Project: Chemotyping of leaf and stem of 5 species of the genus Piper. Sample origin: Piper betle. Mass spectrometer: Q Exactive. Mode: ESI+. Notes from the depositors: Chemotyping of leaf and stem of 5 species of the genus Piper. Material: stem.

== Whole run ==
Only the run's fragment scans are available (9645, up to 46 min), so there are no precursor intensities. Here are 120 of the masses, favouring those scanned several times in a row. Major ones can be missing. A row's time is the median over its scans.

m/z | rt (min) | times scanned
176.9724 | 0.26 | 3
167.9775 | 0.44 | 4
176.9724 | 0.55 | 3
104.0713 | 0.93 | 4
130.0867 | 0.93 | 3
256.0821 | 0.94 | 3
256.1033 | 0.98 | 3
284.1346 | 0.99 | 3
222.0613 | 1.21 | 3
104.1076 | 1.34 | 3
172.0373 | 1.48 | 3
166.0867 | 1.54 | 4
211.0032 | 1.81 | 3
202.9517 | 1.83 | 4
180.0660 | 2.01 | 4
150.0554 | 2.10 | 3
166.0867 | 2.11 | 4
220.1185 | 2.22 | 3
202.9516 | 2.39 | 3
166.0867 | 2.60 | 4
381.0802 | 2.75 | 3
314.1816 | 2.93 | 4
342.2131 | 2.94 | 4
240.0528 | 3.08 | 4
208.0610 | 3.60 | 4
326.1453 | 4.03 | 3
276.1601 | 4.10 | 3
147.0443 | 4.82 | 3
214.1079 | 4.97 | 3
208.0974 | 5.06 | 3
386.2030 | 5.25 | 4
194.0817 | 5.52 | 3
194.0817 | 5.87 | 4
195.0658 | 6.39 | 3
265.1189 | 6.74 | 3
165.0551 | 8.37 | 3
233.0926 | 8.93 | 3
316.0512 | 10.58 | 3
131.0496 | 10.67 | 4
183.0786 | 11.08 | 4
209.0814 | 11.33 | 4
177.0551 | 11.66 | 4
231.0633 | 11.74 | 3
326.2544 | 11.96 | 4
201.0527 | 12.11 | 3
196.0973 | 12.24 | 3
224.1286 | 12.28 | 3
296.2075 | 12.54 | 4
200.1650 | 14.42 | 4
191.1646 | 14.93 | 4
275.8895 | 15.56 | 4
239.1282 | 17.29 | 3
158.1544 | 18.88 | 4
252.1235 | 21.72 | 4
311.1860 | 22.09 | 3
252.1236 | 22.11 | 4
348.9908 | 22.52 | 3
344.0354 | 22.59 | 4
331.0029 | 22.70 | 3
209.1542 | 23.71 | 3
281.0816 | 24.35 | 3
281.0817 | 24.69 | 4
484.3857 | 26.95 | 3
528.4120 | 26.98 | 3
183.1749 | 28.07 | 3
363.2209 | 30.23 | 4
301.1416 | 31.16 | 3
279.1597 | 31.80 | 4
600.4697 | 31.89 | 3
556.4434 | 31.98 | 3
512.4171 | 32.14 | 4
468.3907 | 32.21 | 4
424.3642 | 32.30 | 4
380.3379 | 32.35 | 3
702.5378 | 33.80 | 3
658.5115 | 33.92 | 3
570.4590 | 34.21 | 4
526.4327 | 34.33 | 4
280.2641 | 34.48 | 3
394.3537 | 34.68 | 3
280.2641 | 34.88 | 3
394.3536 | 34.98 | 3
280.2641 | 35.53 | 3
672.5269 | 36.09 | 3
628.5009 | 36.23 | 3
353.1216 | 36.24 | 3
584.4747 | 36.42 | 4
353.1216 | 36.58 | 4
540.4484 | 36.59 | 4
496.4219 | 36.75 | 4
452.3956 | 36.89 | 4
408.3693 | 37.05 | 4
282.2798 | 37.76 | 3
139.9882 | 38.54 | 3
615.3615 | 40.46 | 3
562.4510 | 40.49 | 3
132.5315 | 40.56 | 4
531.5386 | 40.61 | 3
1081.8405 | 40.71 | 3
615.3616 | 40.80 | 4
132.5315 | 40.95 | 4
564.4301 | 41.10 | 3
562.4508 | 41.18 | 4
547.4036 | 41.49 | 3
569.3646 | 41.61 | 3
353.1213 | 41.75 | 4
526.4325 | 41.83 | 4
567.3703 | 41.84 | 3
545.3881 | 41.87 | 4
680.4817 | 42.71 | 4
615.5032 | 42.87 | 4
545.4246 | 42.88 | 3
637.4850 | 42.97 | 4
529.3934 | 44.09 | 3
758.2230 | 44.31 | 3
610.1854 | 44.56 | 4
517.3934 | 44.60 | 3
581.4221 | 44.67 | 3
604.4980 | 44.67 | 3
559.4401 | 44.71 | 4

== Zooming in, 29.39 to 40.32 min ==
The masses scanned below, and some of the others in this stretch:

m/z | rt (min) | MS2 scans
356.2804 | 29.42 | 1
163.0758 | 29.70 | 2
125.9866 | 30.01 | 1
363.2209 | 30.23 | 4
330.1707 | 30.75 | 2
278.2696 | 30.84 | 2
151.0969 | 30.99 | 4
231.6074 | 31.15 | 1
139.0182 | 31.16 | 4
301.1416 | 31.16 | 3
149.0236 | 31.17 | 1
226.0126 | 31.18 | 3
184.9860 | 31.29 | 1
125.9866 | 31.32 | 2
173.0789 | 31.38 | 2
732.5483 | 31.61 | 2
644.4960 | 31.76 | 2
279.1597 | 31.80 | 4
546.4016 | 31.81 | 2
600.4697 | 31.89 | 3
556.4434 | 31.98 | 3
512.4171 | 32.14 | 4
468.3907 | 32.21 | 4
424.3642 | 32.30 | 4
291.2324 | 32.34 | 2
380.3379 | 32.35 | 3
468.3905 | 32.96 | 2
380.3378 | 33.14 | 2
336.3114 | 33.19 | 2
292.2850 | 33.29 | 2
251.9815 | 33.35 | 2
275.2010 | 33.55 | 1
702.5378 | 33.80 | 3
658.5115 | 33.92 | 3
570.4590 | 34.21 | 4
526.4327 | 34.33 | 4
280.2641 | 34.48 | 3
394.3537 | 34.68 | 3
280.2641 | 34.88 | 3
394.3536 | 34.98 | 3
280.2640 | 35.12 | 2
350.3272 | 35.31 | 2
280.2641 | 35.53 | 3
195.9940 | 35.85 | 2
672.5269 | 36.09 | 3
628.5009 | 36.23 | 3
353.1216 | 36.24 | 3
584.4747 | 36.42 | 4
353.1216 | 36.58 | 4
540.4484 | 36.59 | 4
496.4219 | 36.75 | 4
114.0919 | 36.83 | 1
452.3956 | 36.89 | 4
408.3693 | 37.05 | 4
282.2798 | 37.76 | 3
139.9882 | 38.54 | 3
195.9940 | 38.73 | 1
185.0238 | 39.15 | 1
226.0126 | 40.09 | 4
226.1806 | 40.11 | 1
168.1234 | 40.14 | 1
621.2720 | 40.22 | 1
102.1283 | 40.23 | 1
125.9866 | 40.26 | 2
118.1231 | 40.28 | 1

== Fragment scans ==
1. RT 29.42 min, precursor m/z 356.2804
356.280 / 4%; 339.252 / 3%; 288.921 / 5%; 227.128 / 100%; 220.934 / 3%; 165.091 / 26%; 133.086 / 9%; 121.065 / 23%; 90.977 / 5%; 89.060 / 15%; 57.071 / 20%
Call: [M+NH4]+ of C20H34O4, probably CC(C)(C)CC(C)(C)c1ccc(OCCOCCOCCO)cc1. (p = 0.72).
Structure candidates for C20H34O4 [M+NH4]+, most likely first: CC(C)(C)CC(C)(C)c1ccc(OCCOCCOCCO)cc1 72%; other 28%
Peaks: 356.280: C20H38NO4+ (precursor); 227.128: C12H19O4+ (*c1ccc(OCCOCCOCCO)cc1); 165.091: C10H13O2+; 121.065: C8H9O+; 57.071: C4H9+ (*C(C)(C)C)

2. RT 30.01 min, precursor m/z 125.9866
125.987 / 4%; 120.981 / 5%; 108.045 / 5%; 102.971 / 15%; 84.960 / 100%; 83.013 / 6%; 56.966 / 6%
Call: Reads as calcium adduct ion (CaC3H4NO2+). (p = 0.65)

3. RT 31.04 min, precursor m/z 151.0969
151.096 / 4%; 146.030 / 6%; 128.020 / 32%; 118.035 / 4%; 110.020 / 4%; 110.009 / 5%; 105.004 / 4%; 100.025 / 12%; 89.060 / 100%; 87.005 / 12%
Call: [M+H]+ of C6H14O4, probably Triethylene glycol, OCCOCCOCCO. (p = 0.80). Likely class: Organooxygen compounds.
Structure candidates for C6H14O4 [M+H]+, most likely first: Triethylene glycol, OCCOCCOCCO 80%; other 20%
Peaks: 151.096: C6H15O4+ (precursor); 89.060: C4H9O2+ (*CCOCCO)

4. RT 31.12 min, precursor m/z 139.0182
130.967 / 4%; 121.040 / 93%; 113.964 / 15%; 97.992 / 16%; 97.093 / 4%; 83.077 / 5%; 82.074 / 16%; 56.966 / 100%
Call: Reads as calcium adduct ion (CaC4H7N2O+). (p = 0.92)

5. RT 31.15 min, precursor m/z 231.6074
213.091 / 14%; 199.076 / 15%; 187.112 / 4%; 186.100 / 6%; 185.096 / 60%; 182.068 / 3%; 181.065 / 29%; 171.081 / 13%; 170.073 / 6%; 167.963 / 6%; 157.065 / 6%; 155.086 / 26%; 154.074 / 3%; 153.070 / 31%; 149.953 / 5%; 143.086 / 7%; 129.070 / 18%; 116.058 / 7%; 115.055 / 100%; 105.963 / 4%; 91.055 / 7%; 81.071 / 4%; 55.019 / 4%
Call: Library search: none. Formula: undetermined.

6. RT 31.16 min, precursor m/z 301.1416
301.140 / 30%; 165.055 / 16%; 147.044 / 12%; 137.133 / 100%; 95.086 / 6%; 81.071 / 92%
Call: Tentatively Dibutyl phthalate, CCCCOC(=O)c1ccccc1C(=O)OCCCC or a related isomer (C16H22O4, [M+Na]+). Another ion of the same compound would help confirm this. (p = 0.58).
Peaks: 301.140: C16H22NaO4+ (precursor); 165.055: C9H9O3+; 147.044: C9H7O2+; 137.133: C10H17+; 95.086: C7H11+; 81.071: C6H9+

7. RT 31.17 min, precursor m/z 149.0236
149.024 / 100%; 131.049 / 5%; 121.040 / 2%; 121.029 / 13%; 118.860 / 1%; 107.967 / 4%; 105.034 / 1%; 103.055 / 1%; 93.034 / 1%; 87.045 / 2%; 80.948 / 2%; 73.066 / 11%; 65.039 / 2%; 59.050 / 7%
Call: The ion is C8H5O3+. This scan alone may not settle the call.

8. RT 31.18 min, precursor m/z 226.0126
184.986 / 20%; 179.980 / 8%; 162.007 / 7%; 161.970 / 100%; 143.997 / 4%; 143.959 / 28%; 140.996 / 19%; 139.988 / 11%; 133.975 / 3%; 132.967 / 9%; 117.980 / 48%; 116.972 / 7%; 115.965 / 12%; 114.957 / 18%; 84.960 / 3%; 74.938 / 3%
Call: Likely inorganic or metal-containing ion. (p = 0.80)

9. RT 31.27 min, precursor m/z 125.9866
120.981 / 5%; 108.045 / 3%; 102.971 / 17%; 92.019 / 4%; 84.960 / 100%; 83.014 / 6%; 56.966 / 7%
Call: Reads as calcium adduct ion (CaC3H4NO2+). (p = 0.65)

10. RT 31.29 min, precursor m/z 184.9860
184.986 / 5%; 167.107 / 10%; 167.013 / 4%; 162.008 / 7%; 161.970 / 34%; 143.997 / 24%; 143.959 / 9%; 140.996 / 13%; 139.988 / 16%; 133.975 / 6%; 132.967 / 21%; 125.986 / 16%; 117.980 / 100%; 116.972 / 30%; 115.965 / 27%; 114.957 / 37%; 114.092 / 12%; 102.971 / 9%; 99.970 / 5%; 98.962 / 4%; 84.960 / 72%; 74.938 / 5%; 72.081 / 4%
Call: Likely inorganic or metal-containing ion. (p = 0.80)

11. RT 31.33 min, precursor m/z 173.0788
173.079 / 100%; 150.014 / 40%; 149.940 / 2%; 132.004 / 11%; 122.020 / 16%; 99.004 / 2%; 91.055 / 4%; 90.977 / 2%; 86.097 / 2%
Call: The ion is C6H14NaO4+. Another ion of the same compound would help confirm this.

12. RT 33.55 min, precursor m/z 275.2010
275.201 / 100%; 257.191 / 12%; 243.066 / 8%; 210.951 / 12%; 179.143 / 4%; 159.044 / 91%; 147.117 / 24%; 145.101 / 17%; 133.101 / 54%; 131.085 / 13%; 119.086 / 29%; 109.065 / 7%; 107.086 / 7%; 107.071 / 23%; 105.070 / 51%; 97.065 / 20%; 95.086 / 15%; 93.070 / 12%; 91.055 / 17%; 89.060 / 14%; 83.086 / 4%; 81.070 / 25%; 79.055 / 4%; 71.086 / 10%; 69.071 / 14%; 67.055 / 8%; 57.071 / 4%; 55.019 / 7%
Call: The ion is C18H27O2+. (p = 1.00). Likely class: Fatty Acyls.
Peaks: 275.201: C18H27O2+ (precursor); 257.191: C18H25O+; 179.143: C12H19O+; 147.117: C11H15+; 145.101: C11H13+; 133.101: C10H13+; 131.085: C10H11+; 119.086: C9H11+; 109.065: C7H9O+; 107.086: C8H11+; 105.070: C8H9+; 97.065: C6H9O+; 95.086: C7H11+; 93.070: C7H9+; 91.055: C7H7+; 83.086: C6H11+; 81.070: C6H9+; 79.055: C6H7+; 71.086: C5H11+; 69.071: C5H9+; 67.055: C5H7+; 57.071: C4H9+; 55.019: C3H3O+

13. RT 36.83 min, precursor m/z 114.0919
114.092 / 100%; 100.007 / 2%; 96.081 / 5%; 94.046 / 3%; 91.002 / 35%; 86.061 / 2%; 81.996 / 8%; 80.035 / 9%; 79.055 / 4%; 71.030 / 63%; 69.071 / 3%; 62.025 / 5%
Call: Ion formula probably C6H12NO+.

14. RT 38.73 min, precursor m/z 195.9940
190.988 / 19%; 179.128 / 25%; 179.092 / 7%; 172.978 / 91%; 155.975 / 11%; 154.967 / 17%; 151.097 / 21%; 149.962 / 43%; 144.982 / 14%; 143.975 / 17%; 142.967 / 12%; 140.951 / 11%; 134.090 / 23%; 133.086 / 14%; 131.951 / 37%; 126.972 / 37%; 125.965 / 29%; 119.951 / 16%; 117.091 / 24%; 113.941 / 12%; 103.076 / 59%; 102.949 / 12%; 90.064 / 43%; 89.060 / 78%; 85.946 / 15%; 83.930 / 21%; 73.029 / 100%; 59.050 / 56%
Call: Likely inorganic or metal-containing ion. (p = 0.80)

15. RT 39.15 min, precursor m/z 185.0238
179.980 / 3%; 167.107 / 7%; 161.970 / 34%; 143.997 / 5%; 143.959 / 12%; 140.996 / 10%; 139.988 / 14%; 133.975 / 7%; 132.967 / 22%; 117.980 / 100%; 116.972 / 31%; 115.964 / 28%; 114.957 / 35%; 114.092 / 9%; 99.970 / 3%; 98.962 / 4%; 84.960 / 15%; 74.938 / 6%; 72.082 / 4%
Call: Likely inorganic or metal-containing ion. (p = 0.80)

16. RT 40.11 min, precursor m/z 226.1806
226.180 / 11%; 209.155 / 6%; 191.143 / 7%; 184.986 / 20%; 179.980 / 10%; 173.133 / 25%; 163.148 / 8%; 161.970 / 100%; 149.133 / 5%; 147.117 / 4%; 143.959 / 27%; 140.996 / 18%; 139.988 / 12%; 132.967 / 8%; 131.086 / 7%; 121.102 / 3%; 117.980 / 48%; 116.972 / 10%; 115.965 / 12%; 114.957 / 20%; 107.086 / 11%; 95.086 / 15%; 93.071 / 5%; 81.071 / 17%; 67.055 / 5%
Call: Ion formula probably C13H24NO2+. This scan alone may not settle the call. Some main peaks are unassigned, so the spectrum may be mixed.

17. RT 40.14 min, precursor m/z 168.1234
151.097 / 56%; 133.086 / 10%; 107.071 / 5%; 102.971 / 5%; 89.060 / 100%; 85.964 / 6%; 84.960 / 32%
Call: Tentatively Triethylene glycol, OCCOCCOCCO or a related isomer (C6H14O4, [M+NH4]+). (p = 0.53). Likely class: Organooxygen compounds.
Structure candidates for C6H14O4 [M+NH4]+, most likely first: Triethylene glycol, OCCOCCOCCO 49%; other 51%
Peaks: 151.097: C6H15O4+; 133.086: C6H13O3+; 107.071: C4H11O3+; 89.060: C4H9O2+

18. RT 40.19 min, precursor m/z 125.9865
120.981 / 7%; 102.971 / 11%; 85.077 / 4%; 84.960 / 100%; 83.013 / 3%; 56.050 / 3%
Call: Reads as calcium adduct ion (CaC3H4NO2+). (p = 0.65)

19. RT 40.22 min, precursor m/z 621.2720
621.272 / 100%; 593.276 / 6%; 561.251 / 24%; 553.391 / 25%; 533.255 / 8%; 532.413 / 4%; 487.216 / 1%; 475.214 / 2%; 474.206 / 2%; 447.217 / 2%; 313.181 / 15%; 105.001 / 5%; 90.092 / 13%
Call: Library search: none. Formula: undetermined. Neutral losses: CO to 593.276, C2H4O2 to 561.251.

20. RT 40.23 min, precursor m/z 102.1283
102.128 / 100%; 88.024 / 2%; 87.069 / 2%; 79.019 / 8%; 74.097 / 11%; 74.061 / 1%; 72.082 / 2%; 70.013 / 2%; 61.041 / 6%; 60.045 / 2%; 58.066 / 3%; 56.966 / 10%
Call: [M+H]+ of C6H15N, probably Triethylamine, CCN(CC)CC.

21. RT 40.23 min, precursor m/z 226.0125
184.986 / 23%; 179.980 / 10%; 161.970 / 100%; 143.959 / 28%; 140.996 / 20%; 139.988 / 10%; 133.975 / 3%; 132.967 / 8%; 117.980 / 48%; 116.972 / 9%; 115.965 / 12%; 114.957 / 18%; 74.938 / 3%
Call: Likely inorganic or metal-containing ion. (p = 0.80)

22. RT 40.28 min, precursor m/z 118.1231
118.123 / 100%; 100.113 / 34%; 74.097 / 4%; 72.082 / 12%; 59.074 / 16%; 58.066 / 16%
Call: [M+H]+ of C6H15NO, probably N,N-Diethylethanolamine, CCN(CC)CCO. (p = 0.80).
Structure candidates for C6H15NO [M+H]+, most likely first: N,N-Diethylethanolamine, CCN(CC)CCO 80%; other 20%
Peaks: 118.123: C6H16NO+ (precursor); 100.113: C6H14N+; 74.097: C4H12N+; 72.082: C4H10N+; 58.066: C3H8N+

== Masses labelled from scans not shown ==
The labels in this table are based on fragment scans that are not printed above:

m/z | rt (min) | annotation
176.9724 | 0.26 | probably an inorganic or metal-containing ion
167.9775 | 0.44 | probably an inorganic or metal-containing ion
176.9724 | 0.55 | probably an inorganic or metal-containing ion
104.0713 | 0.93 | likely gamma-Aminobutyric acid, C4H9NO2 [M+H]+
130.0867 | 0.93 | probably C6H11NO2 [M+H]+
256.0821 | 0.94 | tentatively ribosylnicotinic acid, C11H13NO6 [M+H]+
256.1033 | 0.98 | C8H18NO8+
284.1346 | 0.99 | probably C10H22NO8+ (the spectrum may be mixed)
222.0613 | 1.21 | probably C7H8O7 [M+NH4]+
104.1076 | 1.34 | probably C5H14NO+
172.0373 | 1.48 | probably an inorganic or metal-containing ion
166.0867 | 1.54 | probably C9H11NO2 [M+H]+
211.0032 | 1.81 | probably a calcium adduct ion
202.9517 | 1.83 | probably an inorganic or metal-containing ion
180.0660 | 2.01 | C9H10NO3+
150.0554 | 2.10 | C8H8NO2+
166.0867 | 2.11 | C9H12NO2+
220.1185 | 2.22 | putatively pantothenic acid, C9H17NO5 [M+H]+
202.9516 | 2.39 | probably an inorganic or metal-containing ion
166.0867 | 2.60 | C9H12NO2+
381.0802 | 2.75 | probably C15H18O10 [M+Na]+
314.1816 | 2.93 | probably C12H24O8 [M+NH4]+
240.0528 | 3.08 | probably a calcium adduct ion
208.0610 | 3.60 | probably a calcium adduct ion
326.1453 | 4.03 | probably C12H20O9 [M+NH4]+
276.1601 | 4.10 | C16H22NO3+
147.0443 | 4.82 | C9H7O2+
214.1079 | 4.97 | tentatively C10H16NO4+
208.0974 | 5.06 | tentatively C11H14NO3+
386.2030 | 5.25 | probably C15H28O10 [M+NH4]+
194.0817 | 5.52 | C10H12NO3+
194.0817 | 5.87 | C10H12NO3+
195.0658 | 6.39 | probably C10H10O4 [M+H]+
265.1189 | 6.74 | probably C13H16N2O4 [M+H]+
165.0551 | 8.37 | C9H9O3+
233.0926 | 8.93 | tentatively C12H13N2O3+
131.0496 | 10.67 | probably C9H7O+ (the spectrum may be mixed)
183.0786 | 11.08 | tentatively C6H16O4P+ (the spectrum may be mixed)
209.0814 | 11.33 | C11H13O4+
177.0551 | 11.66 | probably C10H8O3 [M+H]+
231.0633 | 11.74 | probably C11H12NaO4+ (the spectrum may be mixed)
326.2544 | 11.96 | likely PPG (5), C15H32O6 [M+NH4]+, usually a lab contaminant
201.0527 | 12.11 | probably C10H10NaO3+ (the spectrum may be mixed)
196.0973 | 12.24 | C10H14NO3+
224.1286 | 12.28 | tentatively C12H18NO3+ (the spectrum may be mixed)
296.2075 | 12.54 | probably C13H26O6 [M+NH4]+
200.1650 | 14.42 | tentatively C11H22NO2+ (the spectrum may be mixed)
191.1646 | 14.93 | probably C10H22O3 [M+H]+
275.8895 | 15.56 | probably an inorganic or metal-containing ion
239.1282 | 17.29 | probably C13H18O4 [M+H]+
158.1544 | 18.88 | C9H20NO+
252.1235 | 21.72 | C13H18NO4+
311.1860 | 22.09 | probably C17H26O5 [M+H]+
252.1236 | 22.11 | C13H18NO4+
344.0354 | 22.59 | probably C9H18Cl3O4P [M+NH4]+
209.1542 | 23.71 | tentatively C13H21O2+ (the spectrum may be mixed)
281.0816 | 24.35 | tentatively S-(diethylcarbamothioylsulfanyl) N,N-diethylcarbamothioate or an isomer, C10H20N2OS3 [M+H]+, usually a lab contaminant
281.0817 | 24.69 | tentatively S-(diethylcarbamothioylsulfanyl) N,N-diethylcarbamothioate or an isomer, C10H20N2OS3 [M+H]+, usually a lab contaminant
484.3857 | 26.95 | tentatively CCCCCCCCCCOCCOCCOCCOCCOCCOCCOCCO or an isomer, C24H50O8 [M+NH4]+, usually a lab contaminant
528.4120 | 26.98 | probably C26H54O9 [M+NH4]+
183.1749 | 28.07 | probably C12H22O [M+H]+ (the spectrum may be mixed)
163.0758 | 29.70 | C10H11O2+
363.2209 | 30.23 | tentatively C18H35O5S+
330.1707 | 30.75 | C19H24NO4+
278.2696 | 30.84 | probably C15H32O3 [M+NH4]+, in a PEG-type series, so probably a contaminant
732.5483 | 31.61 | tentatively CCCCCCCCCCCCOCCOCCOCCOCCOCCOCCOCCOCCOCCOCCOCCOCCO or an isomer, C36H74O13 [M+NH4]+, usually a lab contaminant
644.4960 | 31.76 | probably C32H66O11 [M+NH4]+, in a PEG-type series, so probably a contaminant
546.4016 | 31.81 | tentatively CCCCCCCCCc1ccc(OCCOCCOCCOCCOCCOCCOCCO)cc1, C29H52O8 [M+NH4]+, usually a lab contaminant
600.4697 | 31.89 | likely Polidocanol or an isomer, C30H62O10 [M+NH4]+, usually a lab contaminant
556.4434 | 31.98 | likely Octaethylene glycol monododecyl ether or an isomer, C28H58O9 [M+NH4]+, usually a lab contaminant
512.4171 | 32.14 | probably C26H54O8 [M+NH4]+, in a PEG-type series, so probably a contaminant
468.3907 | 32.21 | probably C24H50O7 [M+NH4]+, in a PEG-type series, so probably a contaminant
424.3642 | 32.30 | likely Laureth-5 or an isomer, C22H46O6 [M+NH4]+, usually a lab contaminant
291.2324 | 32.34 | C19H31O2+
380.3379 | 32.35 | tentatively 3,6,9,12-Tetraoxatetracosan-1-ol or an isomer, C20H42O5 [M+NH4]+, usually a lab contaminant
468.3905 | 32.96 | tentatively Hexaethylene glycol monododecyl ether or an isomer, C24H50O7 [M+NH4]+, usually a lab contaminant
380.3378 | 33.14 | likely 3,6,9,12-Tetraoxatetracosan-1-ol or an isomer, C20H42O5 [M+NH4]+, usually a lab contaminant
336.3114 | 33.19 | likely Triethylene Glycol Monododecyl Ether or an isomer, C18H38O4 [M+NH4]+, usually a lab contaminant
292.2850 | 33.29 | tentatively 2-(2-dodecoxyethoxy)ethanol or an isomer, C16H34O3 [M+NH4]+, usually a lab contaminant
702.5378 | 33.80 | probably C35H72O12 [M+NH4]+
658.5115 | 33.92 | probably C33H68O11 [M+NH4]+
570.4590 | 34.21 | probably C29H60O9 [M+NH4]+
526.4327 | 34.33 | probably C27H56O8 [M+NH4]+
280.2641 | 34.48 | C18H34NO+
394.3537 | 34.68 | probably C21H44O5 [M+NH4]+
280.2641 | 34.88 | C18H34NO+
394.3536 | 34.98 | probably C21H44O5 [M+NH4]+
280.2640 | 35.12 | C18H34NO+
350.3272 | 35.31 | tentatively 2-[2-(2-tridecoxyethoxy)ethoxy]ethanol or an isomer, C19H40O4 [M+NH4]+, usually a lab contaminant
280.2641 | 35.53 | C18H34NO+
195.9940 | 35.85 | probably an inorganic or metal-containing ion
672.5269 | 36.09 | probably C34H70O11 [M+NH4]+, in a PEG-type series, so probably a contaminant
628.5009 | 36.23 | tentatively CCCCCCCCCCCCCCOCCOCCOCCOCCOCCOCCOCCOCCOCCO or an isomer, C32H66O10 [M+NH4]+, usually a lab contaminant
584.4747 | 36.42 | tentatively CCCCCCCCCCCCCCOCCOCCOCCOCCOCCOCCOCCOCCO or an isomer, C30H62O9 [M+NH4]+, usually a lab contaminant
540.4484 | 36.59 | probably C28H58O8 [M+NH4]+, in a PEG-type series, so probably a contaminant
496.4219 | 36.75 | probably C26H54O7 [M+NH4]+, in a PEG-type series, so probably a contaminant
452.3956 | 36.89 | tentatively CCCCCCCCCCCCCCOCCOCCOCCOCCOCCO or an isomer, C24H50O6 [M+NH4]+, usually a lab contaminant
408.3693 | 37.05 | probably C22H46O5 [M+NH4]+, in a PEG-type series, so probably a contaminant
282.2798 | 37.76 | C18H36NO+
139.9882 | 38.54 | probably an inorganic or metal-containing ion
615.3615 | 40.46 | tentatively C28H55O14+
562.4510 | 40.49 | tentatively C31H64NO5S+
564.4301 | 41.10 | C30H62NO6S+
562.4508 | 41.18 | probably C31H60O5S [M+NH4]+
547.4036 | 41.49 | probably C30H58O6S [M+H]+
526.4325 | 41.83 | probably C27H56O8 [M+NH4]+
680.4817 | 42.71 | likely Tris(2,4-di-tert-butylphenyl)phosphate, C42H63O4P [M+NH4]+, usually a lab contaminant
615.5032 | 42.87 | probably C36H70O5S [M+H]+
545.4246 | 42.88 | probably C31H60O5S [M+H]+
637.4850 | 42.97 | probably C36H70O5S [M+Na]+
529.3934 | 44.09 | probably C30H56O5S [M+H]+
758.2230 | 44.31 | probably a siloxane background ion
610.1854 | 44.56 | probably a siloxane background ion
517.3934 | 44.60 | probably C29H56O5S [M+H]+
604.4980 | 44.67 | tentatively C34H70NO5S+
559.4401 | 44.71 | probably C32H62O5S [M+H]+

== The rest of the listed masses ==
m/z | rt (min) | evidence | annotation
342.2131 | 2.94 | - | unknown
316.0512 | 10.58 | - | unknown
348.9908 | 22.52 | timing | probably [M+Na]+ of the molecule that gives 344.0354 (C9H18Cl3O4P)
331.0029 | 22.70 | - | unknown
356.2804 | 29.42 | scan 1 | likely CC(C)(C)CC(C)(C)c1ccc(OCCOCCOCCO)cc1, C20H34O4 [M+NH4]+, usually a lab contaminant
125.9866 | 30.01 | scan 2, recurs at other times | probably a calcium adduct ion (perhaps background, or a peak's tail)
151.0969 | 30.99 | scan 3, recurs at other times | likely Triethylene glycol, C6H14O4 [M+H]+, usually a lab contaminant (perhaps background, or a peak's tail)
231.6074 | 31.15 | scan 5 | unknown
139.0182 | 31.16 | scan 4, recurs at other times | probably a calcium adduct ion (perhaps background, or a peak's tail)
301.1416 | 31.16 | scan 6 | tentatively Dibutyl phthalate or an isomer, C16H22O4 [M+Na]+, usually a lab contaminant
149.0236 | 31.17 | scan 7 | probably C8H5O3+
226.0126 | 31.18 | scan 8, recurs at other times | probably an inorganic or metal-containing ion (perhaps background, or a peak's tail)
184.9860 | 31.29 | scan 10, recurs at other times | probably an inorganic or metal-containing ion (perhaps background, or a peak's tail)
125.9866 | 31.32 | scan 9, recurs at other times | probably a calcium adduct ion (perhaps background, or a peak's tail)
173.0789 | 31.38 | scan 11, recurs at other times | probably C6H14NaO4+ (perhaps background, or a peak's tail)
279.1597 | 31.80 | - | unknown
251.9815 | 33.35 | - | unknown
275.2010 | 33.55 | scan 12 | C18H27O2+
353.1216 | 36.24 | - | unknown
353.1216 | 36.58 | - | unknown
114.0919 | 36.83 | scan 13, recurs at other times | tentatively C6H12NO+ (perhaps background, or a peak's tail)
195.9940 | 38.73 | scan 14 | probably an inorganic or metal-containing ion
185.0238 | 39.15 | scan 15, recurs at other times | probably an inorganic or metal-containing ion (perhaps background, or a peak's tail)
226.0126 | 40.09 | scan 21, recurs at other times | probably an inorganic or metal-containing ion (perhaps background, or a peak's tail)
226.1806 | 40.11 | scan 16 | tentatively C13H24NO2+ (the spectrum may be mixed)
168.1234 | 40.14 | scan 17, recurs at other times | tentatively Triethylene glycol or an isomer, C6H14O4 [M+NH4]+, usually a lab contaminant (perhaps background, or a peak's tail)
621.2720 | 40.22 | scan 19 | unknown
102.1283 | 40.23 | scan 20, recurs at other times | likely Triethylamine, C6H15N [M+H]+, usually a lab contaminant (perhaps background, or a peak's tail)
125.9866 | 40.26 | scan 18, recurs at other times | probably a calcium adduct ion (perhaps background, or a peak's tail)
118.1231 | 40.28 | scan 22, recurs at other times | likely N,N-Diethylethanolamine, C6H15NO [M+H]+, usually a lab contaminant (perhaps background, or a peak's tail)
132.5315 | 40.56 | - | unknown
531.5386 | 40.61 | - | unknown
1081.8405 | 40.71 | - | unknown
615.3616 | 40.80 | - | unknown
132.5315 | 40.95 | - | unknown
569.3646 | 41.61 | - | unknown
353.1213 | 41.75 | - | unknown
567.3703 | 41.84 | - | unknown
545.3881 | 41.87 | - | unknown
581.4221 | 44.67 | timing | probably [M+Na]+ of the molecule that gives 559.4401 (C32H62O5S)

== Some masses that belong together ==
- At 22.59 min, 2 masses probably come from one molecule, C9H18Cl3O4P: 344.0354 [M+NH4]+ and 348.9908 [M+Na]+.
- At 44.71 min, 2 masses probably come from one molecule, C32H62O5S: 559.4401 [M+H]+ and 581.4221 [M+Na]+.